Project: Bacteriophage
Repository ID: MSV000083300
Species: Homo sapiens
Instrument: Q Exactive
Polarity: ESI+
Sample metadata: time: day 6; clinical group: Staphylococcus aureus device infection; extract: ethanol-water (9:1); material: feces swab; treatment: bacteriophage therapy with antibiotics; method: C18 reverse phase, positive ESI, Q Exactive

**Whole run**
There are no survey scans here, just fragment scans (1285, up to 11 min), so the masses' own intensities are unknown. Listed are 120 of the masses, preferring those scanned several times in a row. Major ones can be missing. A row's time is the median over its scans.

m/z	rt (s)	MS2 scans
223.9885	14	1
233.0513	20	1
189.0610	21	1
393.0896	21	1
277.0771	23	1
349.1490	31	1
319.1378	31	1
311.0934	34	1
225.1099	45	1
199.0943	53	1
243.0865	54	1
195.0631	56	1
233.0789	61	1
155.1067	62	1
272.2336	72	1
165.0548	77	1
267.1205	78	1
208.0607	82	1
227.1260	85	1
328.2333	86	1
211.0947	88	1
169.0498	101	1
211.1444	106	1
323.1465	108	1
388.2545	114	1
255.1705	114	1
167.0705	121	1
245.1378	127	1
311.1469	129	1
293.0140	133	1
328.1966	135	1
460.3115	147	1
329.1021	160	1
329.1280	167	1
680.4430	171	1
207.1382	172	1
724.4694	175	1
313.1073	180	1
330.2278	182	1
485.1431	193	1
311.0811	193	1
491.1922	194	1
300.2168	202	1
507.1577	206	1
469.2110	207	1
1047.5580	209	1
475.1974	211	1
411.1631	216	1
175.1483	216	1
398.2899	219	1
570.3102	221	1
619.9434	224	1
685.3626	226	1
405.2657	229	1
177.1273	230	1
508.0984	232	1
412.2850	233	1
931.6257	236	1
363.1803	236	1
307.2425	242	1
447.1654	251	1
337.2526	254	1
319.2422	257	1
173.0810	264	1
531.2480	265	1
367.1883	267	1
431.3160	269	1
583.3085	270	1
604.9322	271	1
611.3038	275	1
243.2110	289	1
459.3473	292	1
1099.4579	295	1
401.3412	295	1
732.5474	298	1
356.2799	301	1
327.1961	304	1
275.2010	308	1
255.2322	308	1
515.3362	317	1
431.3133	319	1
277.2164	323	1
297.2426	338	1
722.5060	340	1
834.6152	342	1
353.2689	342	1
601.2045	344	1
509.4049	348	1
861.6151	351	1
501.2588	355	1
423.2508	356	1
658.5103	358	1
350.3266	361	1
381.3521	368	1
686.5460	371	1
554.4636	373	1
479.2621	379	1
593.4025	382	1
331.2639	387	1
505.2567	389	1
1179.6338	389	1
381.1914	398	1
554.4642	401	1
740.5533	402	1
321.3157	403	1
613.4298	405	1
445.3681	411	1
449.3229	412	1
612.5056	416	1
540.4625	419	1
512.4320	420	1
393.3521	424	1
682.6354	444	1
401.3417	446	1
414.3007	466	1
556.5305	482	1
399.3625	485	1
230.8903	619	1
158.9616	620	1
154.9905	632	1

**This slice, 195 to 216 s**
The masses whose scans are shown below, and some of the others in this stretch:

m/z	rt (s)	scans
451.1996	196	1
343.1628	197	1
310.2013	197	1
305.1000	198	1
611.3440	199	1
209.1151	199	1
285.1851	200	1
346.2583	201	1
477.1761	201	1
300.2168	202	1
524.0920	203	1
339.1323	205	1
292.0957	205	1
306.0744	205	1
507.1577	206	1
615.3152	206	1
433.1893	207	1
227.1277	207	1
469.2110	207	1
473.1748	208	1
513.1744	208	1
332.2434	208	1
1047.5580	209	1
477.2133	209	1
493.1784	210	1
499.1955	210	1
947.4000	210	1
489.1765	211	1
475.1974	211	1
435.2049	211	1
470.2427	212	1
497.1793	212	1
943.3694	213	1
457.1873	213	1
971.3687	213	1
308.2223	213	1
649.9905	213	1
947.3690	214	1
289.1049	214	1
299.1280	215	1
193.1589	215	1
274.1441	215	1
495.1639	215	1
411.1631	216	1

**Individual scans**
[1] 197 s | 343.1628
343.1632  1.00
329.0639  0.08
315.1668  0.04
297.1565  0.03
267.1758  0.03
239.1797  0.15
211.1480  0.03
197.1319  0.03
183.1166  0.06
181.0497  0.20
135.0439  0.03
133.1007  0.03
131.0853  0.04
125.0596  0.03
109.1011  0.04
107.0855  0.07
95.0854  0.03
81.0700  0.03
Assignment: Precursor loses CO to 315.1668, CH2O2 to 297.1565. Small ions: 131.0853 C10H11+, 125.0596 C7H9O2+, 109.1011 C8H13+, 107.0855 C8H11+, 95.0854 C7H11+, 81.0700 C6H9+. Formula: undetermined. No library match.

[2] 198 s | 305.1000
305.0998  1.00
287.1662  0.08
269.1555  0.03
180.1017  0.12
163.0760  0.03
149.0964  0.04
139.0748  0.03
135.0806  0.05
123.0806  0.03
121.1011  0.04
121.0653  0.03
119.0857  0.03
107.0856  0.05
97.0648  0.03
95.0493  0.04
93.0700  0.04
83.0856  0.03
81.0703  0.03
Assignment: Ion formula probably C14H18NaO6+. A better scan would help confirm this.
Assigned peaks:
- 305.0998 C14H18NaO6+ (precursor)
- 163.0760 C10H11O2+
- 149.0964 C10H13O+
- 139.0748 C8H11O2+
- 135.0806 C9H11O+
- 123.0806 C8H11O+
- 121.1011 C9H13+
- 121.0653 C8H9O+
- 119.0857 C9H11+
- 107.0856 C8H11+
- 97.0648 C6H9O+
- 95.0493 C6H7O+
- 93.0700 C7H9+
- 83.0856 C6H11+
- 81.0703 C6H9+
Ranked candidates for C14H18O6 [M+Na]+:
- diethyl 2,5-dioxobicyclo[2.2.2]octane-1,4-dicarboxylate, CCOC(=O)C12CCC(C(=O)OCC)(CC1=O)C(=O)C2, p=0.22
- none of these, p=0.78

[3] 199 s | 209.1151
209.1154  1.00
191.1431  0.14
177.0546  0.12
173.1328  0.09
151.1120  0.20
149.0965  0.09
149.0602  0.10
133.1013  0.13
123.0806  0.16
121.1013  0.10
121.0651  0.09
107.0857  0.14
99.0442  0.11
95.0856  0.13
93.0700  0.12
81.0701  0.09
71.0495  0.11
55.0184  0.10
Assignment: Ion formula probably C10H18NaO3+. This spectrum alone may not be enough to confirm it.
Assigned peaks:
- 209.1154 C10H18NaO3+ (precursor)
- 151.1120 C10H15O+
- 149.0965 C10H13O+
- 133.1013 C10H13+
- 123.0806 C8H11O+
- 121.1013 C9H13+
- 121.0651 C8H9O+
- 107.0857 C8H11+
- 99.0442 C5H7O2+
- 95.0856 C7H11+
- 93.0700 C7H9+
- 81.0701 C6H9+
- 71.0495 C4H7O+
- 55.0184 C3H3O+

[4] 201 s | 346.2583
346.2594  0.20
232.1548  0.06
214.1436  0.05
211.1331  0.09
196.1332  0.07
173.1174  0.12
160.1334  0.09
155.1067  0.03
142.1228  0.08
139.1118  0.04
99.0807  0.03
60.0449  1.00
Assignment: Candidate ion formulas, none certain: C18H36NO5+ 0.84. Top candidate: [M+H]+ of C18H35NO5. If C18H36NO5+: fragment formulas: 232.1548 C11H22NO4+, 214.1436 C11H20NO3+, 173.1174 C9H17O3+, 160.1334 C8H18NO2+, 142.1228 C8H16NO+, 139.1118 C9H15O+, 60.0449 C2H6NO+. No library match.

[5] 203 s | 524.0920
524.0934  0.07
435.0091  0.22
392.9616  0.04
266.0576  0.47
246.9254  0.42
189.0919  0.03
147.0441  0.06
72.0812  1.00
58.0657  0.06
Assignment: Small ions: 72.0812 C4H10N+, 58.0657 C3H8N+. Formula: undetermined. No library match.

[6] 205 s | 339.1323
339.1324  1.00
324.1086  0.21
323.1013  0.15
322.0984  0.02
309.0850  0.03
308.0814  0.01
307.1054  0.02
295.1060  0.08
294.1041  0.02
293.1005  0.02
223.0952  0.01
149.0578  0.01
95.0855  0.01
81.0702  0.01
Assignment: Ion formula probably C17H20N2NaO4+. Another ion of the same compound would help confirm this.
Assigned peaks:
- 339.1324 C17H20N2NaO4+ (precursor)
- 324.1086 C16H17N2NaO4+•
- 323.1013 C16H16N2NaO4+ loss of CH4
- 309.0850 C15H14N2NaO4+ loss of C2H6
- 307.1054 C16H16N2NaO3+ loss of CH4O
- 295.1060 C15H16N2NaO3+ loss of C2H4O

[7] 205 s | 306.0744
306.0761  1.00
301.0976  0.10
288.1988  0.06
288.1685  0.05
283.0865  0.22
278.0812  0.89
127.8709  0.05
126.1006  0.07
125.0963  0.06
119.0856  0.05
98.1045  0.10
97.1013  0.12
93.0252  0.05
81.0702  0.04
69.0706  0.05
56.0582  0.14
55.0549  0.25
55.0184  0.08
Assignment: Small ions: 125.0963 C8H13O+, 119.0856 C9H11+, 97.1013 C7H13+, 81.0702 C6H9+, 55.0184 C3H3O+. Formula: undetermined. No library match.

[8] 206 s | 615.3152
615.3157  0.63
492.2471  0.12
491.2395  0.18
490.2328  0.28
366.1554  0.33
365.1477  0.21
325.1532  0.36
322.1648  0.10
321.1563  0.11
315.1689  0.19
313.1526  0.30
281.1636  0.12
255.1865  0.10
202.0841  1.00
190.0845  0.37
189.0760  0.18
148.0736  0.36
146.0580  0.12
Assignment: [M+Na]+ of C33H44N4O6; best candidate, uncertain: Urobilinogen, CCC1=C(C)C(Cc2[nH]c(Cc3[nH]c(CC4NC(=O)C(C)=C4CC)c(C)c3CCC(=O)O)c(CCC(=O)O)c2C)NC1=O. Likely class: Tetrapyrroles and derivatives.
Assigned peaks:
- 615.3157 C33H44N4NaO6+ (precursor)
- 492.2471 C26H35N3NaO5+
- 491.2395 C26H34N3NaO5+•
- 366.1554 C19H23N2NaO4+•
- 365.1477 C19H22N2NaO4+
- 325.1532 C17H22N2NaO3+
- 322.1648 C17H24NO5+
- 321.1563 C15H21N4O4+
- 315.1689 C16H24N2NaO3+
- 313.1526 C16H22N2NaO3+
- 281.1636 C16H22N2NaO+
- 255.1865 C17H23N2+
- 202.0841 C10H13NNaO2+
- 190.0845 C9H13NNaO2+
- 189.0760 C8H13O5+
- 148.0736 C7H11NNaO+
- 146.0580 C7H9NNaO+
Ranked candidates for C33H44N4O6 [M+Na]+:
- Urobilinogen, CCC1=C(C)C(Cc2[nH]c(Cc3[nH]c(CC4NC(=O)C(C)=C4CC)c(C)c3CCC(=O)O)c(CCC(=O)O)c2C)NC1=O, p=0.63
- CCC1=C(C)C(Cc2[nH]c(Cc3[nH]c(CC4NC(=O)C(CC)=C4C)c(C)c3CCC(=O)O)c(CCC(=O)O)c2C)NC1=O, p=0.04
- none of these, p=0.33

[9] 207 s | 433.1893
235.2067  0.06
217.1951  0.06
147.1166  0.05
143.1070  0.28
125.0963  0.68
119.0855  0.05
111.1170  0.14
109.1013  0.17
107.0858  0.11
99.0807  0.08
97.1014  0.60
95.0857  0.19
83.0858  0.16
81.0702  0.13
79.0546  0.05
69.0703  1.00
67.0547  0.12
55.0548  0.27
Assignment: Small ions: 147.1166 C11H15+, 143.1070 C8H15O2+, 125.0963 C8H13O+, 119.0855 C9H11+, 111.1170 C8H15+, 109.1013 C8H13+, 107.0858 C8H11+, 99.0807 C6H11O+, 97.1014 C7H13+, 95.0857 C7H11+, 83.0858 C6H11+, 81.0702 C6H9+, 79.0546 C6H7+, 69.0703 C5H9+, 67.0547 C5H7+, 55.0548 C4H7+. Candidate ion formulas, none certain: C23H30ClN2O4+ 0.40. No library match.

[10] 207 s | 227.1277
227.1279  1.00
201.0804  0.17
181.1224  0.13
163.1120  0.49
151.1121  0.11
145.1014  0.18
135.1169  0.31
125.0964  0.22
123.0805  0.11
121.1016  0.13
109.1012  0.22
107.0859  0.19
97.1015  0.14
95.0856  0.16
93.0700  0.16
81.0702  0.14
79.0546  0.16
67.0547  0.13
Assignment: Ion formula C12H19O4+; adduct and structure open.
Assigned peaks:
- 227.1279 C12H19O4+ (precursor)
- 181.1224 C11H17O2+ loss of CH2O2
- 163.1120 C11H15O+ loss of CH2O2 + H2O
- 151.1121 C10H15O+ loss of C2H4O3
- 145.1014 C11H13+
- 135.1169 C10H15+ loss of C2H4O4
- 125.0964 C8H13O+
- 123.0805 C8H11O+
- 121.1016 C9H13+
- 109.1012 C8H13+
- 107.0859 C8H11+
- 97.1015 C7H13+
- 95.0856 C7H11+
- 93.0700 C7H9+
- 81.0702 C6H9+
- 79.0546 C6H7+
- 67.0547 C5H7+

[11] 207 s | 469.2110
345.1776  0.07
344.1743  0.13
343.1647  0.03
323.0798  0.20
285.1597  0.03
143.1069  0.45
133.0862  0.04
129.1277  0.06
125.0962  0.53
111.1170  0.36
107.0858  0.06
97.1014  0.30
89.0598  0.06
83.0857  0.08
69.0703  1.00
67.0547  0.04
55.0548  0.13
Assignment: Ion formula probably C20H37O10S+. Another ion of the same compound would help confirm this.
Assigned peaks:
- 323.0798 C12H19O8S+
- 143.1069 C8H15O2+
- 133.0862 C6H13O3+
- 129.1277 C8H17O+
- 125.0962 C8H13O+
- 111.1170 C8H15+
- 107.0858 C8H11+
- 97.1014 C7H13+
- 89.0598 C4H9O2+
- 83.0857 C6H11+
- 69.0703 C5H9+
- 55.0548 C4H7+

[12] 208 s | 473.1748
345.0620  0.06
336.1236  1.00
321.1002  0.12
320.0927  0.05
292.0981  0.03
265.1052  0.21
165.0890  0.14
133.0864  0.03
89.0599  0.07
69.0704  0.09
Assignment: Small ions: 89.0599 C4H9O2+, 69.0704 C5H9+. Formula: undetermined. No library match.

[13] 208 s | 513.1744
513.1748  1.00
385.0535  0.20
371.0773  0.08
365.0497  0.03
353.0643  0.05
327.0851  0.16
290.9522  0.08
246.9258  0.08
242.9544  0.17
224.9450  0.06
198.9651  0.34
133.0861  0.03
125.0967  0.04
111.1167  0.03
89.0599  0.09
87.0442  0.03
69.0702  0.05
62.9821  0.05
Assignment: Ion formula probably C25H30NaO10+. Another ion of the same compound would help confirm this.

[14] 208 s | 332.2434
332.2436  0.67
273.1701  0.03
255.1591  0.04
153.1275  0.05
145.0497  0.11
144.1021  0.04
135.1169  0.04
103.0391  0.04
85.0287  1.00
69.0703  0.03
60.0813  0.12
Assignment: CAR 10:0;O, C17H33NO5, [M+H]+; acylcarnitine by its class-specific fragments.
Assigned peaks:
- 332.2436 C17H34NO5+ (precursor)
- 153.1275 C10H17O+
- 145.0497 C6H9O4+
- 144.1021 C7H14NO2+
- 85.0287 C4H5O2+
- 60.0813 C3H10N+

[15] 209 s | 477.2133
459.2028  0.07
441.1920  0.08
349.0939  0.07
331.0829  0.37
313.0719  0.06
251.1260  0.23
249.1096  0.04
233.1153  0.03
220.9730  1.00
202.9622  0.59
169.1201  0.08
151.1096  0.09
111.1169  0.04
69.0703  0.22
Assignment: Likely formula C20H38O9S ([M+Na]+, ion C20H38NaO9S+). Likely class: Fatty Acyls.
Assigned peaks:
- 459.2028 C20H36NaO8S+ loss of H2O
- 349.0939 C12H22NaO8S+
- 331.0829 C12H20NaO7S+
- 251.1260 C12H20NaO4+
- 220.9730 C4H6NaO7S+
- 202.9622 C4H4NaO6S+
- 169.1201 C8H18NaO2+
- 151.1096 C8H16NaO+
- 111.1169 C8H15+
- 69.0703 C5H9+

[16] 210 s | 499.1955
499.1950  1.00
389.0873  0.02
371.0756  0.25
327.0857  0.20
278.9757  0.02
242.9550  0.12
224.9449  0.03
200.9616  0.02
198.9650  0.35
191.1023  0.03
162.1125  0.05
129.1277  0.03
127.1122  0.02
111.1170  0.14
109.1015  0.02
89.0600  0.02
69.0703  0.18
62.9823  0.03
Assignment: Elutes with scan 15, and together they fit one molecule, C20H38O9S, as [M+Na]+ there and [M+2Na-H]+ here. Without that clue: Small ions: 162.1125 C7H16NO3+, 129.1277 C8H17O+, 127.1122 C8H15O+, 111.1170 C8H15+, 109.1015 C8H13+, 89.0600 C4H9O2+, 69.0703 C5H9+. Formula: undetermined. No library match.

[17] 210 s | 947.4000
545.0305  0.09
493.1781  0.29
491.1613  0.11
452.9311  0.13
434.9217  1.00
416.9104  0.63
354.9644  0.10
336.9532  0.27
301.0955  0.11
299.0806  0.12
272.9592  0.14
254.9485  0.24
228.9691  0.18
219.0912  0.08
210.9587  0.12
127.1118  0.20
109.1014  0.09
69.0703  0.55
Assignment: Small ions: 127.1118 C8H15O+, 109.1014 C8H13+, 69.0703 C5H9+. Formula: undetermined. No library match.

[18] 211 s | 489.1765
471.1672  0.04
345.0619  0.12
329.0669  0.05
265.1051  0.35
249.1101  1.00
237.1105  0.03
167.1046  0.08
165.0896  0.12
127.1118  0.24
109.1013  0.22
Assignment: Small ions: 127.1118 C8H15O+, 109.1013 C8H13+. Formula: undetermined. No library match.

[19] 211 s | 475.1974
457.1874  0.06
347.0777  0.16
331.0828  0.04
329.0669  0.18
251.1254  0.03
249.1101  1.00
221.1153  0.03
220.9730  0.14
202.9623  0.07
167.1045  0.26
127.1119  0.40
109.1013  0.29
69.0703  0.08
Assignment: Ion formula probably C20H36NaO9S+.
Assigned peaks:
- 457.1874 C20H34NaO8S+ loss of H2O
- 347.0777 C12H20NaO8S+
- 329.0669 C12H18NaO7S+
- 249.1101 C12H18NaO4+
- 220.9730 C4H6NaO7S+
- 202.9623 C4H4NaO6S+
- 167.1045 C8H16NaO2+
- 127.1119 C8H15O+
- 109.1013 C8H13+
- 69.0703 C5H9+

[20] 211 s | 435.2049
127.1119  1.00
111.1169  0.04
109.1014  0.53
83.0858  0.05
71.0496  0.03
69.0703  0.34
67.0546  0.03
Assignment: Small ions: 127.1119 C8H15O+, 109.1014 C8H13+, 69.0703 C5H9+. Candidate ion formulas, none certain: C23H32ClN2O4+ 0.21. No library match.

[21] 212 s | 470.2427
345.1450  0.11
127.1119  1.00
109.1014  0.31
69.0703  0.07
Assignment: Ion formula probably C20H40NO9S+. Another ion of the same compound would help confirm this.
Assigned peaks:
- 127.1119 C8H15O+
- 109.1014 C8H13+
- 69.0703 C5H9+

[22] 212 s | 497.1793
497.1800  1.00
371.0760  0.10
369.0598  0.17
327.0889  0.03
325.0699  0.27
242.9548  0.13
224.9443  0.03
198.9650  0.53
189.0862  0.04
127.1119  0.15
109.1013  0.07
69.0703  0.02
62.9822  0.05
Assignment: Small ions: 127.1119 C8H15O+, 109.1013 C8H13+. Formula: undetermined. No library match.

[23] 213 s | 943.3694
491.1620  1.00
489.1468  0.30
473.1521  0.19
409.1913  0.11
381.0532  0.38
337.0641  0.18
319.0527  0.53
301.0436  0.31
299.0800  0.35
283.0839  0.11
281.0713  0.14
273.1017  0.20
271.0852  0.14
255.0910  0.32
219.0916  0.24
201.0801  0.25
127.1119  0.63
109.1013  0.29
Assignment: Small ions: 127.1119 C8H15O+, 109.1013 C8H13+. Formula: undetermined. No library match.

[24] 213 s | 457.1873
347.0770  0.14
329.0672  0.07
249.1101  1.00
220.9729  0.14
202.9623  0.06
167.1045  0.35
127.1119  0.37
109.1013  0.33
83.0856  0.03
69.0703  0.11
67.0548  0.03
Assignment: Ion formula probably C20H34NaO8S+. Another ion of the same compound would help confirm this.
Assigned peaks:
- 347.0770 C12H20NaO8S+
- 329.0672 C12H18NaO7S+
- 249.1101 C12H18NaO4+
- 220.9729 C4H6NaO7S+
- 202.9623 C4H4NaO6S+
- 167.1045 C8H16NaO2+
- 127.1119 C8H15O+
- 109.1013 C8H13+
- 69.0703 C5H9+

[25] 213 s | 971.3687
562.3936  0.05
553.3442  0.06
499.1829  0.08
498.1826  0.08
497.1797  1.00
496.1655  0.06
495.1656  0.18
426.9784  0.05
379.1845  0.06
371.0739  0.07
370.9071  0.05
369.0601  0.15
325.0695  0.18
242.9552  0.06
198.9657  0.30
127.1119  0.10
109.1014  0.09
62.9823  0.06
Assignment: Small ions: 127.1119 C8H15O+, 109.1014 C8H13+. Formula: undetermined. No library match.

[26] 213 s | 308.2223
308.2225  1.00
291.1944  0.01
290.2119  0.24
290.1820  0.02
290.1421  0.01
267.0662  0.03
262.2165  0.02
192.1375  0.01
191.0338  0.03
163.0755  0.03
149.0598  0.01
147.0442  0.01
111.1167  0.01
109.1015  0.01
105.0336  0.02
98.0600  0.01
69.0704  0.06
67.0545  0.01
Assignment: Ion formula C18H30NO3+; adduct and structure open.
Assigned peaks:
- 308.2225 C18H30NO3+ (precursor)
- 290.2119 C18H28NO2+ loss of H2O
- 262.2165 C17H28NO+ loss of CH2O2
- 163.0755 C10H11O2+
- 105.0336 C7H5O+
- 69.0704 C5H9+
- 67.0545 C5H7+
Ranked candidates for C18H29NO3 [M+H]+:
- O=C(O)CC1(CN2CC3(CCCCC3)CC2=O)CCCCC1, p=0.10
- CCCCCCCCCNC(Cc1ccc(O)cc1)C(=O)O, p=0.05
- CCCCCCCC(C)NC(Cc1ccc(O)cc1)C(=O)O, p=0.04
- none of these, p=0.81

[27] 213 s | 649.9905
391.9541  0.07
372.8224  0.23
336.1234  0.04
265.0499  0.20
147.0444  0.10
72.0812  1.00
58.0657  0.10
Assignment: Small ions: 72.0812 C4H10N+, 58.0657 C3H8N+. Formula: undetermined. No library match.

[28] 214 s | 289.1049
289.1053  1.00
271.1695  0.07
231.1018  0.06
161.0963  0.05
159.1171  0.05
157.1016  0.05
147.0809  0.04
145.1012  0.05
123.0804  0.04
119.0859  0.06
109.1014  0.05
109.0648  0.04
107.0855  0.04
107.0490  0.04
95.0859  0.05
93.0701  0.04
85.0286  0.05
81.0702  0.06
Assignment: Ion formula probably C14H18NaO5+. A better scan would help confirm this.
Assigned peaks:
- 289.1053 C14H18NaO5+ (precursor)
- 231.1018 C14H15O3+
- 161.0963 C11H13O+
- 159.1171 C12H15+
- 157.1016 C12H13+
- 147.0809 C10H11O+
- 145.1012 C11H13+
- 123.0804 C8H11O+
- 119.0859 C9H11+
- 109.1014 C8H13+
- 109.0648 C7H9O+
- 107.0855 C8H11+
- 107.0490 C7H7O+
- 95.0859 C7H11+
- 93.0701 C7H9+
- 85.0286 C4H5O2+
- 81.0702 C6H9+

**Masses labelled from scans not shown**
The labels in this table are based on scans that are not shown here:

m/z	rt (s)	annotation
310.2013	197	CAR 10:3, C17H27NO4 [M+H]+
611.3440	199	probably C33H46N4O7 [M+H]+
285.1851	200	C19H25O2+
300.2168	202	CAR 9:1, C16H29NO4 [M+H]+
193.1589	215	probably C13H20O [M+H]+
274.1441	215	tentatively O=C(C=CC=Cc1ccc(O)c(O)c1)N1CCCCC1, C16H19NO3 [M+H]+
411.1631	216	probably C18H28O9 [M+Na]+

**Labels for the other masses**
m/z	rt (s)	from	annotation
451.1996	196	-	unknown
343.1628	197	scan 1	unknown
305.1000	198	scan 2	tentatively C14H18NaO6+
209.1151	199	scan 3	tentatively C10H18NaO3+
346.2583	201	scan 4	unknown
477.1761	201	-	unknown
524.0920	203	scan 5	unknown
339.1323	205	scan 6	tentatively C17H20N2NaO4+
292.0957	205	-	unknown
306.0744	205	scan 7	unknown
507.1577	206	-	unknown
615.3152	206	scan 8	tentatively Urobilinogen, C33H44N4O6 [M+Na]+
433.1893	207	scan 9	unknown
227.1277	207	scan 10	C12H19O4+
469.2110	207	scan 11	tentatively C20H37O10S+
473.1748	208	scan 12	unknown
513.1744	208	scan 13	tentatively C25H30NaO10+
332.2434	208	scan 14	CAR 10:0;O, C17H33NO5 [M+H]+
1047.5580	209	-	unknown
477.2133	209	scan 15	probably C20H38O9S [M+Na]+
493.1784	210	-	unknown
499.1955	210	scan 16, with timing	probably [M+2Na-H]+ of the molecule that gives 477.2133 (C20H38O9S)
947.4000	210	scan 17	unknown
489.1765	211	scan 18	unknown
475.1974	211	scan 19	tentatively C20H36NaO9S+
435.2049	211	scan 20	unknown
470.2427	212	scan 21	tentatively C20H40NO9S+
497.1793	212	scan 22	unknown
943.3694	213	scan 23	unknown
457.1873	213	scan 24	tentatively C20H34NaO8S+
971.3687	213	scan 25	unknown
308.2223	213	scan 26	C18H30NO3+
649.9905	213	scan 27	unknown
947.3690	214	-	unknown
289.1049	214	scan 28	tentatively C14H18NaO5+
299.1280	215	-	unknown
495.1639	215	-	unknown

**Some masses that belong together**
- At 209 s, 2 masses probably come from one molecule, C20H38O9S: 477.2133 [M+Na]+ and 499.1955 [M+2Na-H]+.